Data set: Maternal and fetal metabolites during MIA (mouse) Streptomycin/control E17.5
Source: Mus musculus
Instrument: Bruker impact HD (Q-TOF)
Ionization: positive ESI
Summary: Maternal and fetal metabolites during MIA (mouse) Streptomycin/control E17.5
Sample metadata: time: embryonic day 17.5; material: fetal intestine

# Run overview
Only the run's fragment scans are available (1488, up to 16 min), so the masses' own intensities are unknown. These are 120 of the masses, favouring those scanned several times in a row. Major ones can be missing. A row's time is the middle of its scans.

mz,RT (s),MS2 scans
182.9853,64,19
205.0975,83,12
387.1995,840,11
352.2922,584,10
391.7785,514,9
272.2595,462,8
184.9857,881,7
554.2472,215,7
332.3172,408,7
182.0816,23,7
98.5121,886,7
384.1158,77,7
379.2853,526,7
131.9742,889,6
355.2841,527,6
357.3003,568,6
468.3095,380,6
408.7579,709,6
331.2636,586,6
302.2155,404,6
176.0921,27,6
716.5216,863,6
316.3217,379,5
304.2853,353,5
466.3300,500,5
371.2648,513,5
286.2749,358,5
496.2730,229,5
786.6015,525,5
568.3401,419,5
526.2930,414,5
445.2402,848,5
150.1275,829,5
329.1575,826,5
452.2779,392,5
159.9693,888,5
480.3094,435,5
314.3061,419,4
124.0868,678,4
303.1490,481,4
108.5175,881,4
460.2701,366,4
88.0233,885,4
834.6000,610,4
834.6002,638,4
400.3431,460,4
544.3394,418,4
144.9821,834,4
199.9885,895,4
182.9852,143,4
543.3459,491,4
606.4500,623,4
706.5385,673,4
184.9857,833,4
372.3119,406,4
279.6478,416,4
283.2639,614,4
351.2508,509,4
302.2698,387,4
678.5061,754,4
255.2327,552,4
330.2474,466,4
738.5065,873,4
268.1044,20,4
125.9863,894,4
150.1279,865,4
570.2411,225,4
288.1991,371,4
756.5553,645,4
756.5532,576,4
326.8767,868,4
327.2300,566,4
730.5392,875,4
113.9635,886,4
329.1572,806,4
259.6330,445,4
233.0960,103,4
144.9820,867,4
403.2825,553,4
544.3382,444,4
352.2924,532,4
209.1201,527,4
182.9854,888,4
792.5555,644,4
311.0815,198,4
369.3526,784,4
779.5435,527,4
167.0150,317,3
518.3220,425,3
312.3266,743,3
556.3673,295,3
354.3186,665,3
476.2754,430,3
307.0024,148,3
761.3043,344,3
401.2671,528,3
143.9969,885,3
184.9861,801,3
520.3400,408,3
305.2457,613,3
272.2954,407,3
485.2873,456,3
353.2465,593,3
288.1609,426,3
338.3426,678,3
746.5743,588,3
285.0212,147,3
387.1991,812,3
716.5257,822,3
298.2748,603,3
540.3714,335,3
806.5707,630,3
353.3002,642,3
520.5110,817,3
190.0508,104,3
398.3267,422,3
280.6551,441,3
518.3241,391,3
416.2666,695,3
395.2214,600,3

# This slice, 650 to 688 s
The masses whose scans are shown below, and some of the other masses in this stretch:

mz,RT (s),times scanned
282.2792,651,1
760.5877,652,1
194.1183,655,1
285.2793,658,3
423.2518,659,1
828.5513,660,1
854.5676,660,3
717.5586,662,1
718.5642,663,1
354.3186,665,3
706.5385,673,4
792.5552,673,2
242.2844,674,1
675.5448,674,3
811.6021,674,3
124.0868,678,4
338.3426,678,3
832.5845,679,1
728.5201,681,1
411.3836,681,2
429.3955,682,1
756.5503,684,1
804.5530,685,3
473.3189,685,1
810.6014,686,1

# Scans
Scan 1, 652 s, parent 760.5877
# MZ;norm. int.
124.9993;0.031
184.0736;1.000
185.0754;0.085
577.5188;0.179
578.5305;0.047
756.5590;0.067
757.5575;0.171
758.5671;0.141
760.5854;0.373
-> Lipid: PC 34:1 (C42H82NO8P, [M+H]+). Sum composition; the individual chains are not resolved.
Assigned peaks: 184.0736 C5H15NO4P+; 577.5188 C37H69O4+; 578.5305 C40H68NO+; 760.5854 precursor

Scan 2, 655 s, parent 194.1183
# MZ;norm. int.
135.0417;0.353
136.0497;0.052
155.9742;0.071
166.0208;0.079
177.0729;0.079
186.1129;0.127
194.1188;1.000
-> The ion is C11H16NO2+. A better scan would help confirm this.

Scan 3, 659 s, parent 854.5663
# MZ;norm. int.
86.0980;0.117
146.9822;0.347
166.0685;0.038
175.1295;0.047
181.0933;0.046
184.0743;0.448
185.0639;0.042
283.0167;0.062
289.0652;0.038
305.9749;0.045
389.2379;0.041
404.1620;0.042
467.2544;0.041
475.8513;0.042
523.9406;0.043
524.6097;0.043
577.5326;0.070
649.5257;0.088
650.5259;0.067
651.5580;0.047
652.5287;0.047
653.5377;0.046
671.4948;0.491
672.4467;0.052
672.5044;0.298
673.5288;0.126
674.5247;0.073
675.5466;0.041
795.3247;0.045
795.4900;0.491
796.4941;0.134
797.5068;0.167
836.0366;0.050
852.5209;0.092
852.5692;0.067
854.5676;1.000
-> The ion is C48H82NNaO8P+.
Assigned peaks: 146.9822 C2H5NaO4P+; 795.4900 C45H73NaO8P+; 797.5068 C45H75NaO8P+; 854.5676 precursor

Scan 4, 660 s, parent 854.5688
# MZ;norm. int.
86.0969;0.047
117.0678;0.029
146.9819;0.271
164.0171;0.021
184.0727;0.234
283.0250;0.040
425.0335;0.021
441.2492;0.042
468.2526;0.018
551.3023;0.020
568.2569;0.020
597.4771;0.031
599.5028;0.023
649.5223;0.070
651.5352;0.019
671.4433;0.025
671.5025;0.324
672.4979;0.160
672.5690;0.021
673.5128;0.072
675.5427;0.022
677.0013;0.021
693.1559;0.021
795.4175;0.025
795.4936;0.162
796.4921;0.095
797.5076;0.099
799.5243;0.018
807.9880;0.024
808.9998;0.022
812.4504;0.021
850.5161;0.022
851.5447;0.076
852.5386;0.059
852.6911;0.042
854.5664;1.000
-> Likely formula C48H82NO8P ([M+Na]+, ion C48H82NNaO8P+).
Assigned peaks: 86.0969 C5H12N+; 146.9819 C2H5NaO4P+; 651.5352 C43H71O4+; 795.4936 C45H73NaO8P+; 797.5076 C45H75NaO8P+; 854.5664 precursor

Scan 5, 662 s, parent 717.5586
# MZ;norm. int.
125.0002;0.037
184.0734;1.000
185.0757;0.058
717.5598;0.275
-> Tentative composition C39H78N2O7P+.
Assigned peaks: 184.0734 C5H15NO4P+; 717.5598 precursor

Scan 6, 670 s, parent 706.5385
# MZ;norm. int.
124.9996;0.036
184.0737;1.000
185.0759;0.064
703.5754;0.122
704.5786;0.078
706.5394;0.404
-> [M+H]+ of PC 30:0, C38H76NO8P (rule-based lipid annotation).
Assigned peaks: 184.0737 C5H15NO4P+; 706.5394 precursor

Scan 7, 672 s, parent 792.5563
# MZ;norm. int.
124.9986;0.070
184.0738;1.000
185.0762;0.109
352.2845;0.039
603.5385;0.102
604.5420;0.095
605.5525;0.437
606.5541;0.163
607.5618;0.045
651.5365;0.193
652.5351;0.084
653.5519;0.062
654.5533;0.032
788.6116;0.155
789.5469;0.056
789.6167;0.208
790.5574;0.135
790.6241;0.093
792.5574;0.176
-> Level 4: C45H79NO8P+.
Assigned peaks: 184.0738 C5H15NO4P+; 603.5385 C42H69NO+•; 651.5365 C43H71O4+; 653.5519 C43H73O4+; 792.5574 precursor

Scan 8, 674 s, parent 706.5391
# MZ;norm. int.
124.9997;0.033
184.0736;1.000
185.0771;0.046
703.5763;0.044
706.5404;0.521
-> [M+H]+ of PC 30:0, C38H76NO8P (rule-based lipid annotation). Only the total of carbons and double bonds is known.
Assigned peaks: 184.0736 C5H15NO4P+; 706.5404 precursor

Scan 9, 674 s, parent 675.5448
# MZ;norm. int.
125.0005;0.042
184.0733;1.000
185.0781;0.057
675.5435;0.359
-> Lipid SM 32:1;O2 (C37H75N2O6P, [M+H]+); chains and positions are not fixed.
Assigned peaks: 125.0005 C2H6O4P+; 184.0733 C5H15NO4P+; 675.5435 precursor

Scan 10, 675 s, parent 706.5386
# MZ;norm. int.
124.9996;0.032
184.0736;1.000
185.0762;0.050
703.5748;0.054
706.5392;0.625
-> PC 30:0, C38H76NO8P, [M+H]+; phosphatidylcholine by its class-specific fragments. Sum composition; the individual chains are not resolved.
Assigned peaks: 184.0736 C5H15NO4P+; 706.5392 precursor

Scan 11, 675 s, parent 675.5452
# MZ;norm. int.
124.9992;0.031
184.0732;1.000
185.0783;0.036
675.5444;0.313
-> [M+H]+ of SM 32:1;O2, C37H75N2O6P (rule-based lipid annotation). Sum composition; the individual chains are not resolved.
Assigned peaks: 184.0732 C5H15NO4P+; 675.5444 precursor

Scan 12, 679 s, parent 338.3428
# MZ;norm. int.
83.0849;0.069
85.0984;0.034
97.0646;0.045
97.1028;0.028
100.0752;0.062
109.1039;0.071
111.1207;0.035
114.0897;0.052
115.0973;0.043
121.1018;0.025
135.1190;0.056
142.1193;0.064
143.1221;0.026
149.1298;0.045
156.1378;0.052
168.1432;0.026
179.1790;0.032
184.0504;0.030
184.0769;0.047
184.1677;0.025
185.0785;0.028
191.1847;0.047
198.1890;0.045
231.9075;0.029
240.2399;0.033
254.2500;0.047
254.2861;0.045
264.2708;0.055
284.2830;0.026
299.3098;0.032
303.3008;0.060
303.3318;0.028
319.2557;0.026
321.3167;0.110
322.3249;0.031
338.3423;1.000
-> Mass differences fit NH3 to 321.3167. By mass alone: 115.0973 C4H11N4+, 97.0646 C6H9O+, 83.0849 C6H11+.

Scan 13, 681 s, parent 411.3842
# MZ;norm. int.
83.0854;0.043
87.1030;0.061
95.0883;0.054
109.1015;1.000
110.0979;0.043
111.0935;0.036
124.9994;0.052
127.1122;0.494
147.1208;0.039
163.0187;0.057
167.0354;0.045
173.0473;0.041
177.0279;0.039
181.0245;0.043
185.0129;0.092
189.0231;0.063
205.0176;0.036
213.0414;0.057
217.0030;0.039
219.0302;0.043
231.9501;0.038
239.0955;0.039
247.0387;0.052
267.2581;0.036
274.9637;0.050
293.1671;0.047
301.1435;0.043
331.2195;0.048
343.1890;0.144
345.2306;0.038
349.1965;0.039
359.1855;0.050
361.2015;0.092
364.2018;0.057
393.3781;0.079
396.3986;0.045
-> Tentative composition C26H51O3+.
Assigned peaks: 83.0854 C6H11+; 109.1015 C8H13+; 127.1122 C8H15O+
Chance of each structure for C26H50O3 [M+H]+: 4-(oxolan-2-yl)butan-2-yl octadecanoate, CCCCCCCCCCCCCCCCCC(=O)OC(C)CCC1CCCO1 8%; 6-(oxiran-2-yl)hexyl octadecanoate, CCCCCCCCCCCCCCCCCC(=O)OCCCCCCC1CO1 8%; none of these 84%

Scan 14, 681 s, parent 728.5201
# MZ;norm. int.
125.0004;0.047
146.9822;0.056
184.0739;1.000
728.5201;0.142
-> Tentative composition C38H76NNaO8P+.
Assigned peaks: 146.9822 C2H5NaO4P+; 728.5201 precursor

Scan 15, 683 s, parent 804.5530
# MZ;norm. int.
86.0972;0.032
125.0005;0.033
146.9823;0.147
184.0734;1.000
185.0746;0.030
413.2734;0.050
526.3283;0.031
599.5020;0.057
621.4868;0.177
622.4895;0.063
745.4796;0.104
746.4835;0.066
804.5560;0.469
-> Lipid PC 38:7 (C46H78NO8P, [M+H]+); chains and positions are not fixed.
Assigned peaks: 184.0734 C5H15NO4P+; 599.5020 C39H67O4+; 745.4796 C43H70O8P+; 804.5560 precursor

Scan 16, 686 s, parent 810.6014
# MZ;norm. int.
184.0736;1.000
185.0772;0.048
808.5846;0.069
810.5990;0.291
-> Lipid: PC 38:4 (C46H84NO8P, [M+H]+).
Assigned peaks: 184.0736 C5H15NO4P+; 810.5990 precursor

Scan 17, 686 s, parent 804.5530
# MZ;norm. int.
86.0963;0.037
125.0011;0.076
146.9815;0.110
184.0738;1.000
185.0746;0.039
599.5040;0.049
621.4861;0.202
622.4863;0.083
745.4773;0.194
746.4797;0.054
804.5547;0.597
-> Lipid PC 38:7 (C46H78NO8P, [M+H]+); chains and positions are not fixed.
Assigned peaks: 184.0738 C5H15NO4P+; 599.5040 C39H67O4+; 745.4773 C43H70O8P+; 804.5547 precursor

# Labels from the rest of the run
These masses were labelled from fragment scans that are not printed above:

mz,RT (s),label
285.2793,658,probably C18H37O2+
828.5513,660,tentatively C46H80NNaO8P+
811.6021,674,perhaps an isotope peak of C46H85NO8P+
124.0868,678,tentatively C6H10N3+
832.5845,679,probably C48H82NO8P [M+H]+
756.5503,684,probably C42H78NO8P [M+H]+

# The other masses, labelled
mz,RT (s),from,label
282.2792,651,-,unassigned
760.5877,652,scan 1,"PC 34:1, C42H82NO8P [M+H]+"
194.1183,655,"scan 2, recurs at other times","probably C11H16NO2+ (perhaps background, or a peak's tail)"
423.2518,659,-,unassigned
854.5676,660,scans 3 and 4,probably C48H82NO8P [M+Na]+
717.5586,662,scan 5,tentatively C39H78N2O7P+
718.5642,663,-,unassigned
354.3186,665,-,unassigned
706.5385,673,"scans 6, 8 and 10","PC 30:0, C38H76NO8P [M+H]+"
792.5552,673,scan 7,C45H79NO8P+
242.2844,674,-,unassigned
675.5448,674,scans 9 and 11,"SM 32:1;O2, C37H75N2O6P [M+H]+"
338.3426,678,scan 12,unassigned
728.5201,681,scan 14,tentatively C38H76NNaO8P+
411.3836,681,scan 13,tentatively C26H51O3+
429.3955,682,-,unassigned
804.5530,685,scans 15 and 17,"PC 38:7, C46H78NO8P [M+H]+"
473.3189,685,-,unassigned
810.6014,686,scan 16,"PC 38:4, C46H84NO8P [M+H]+"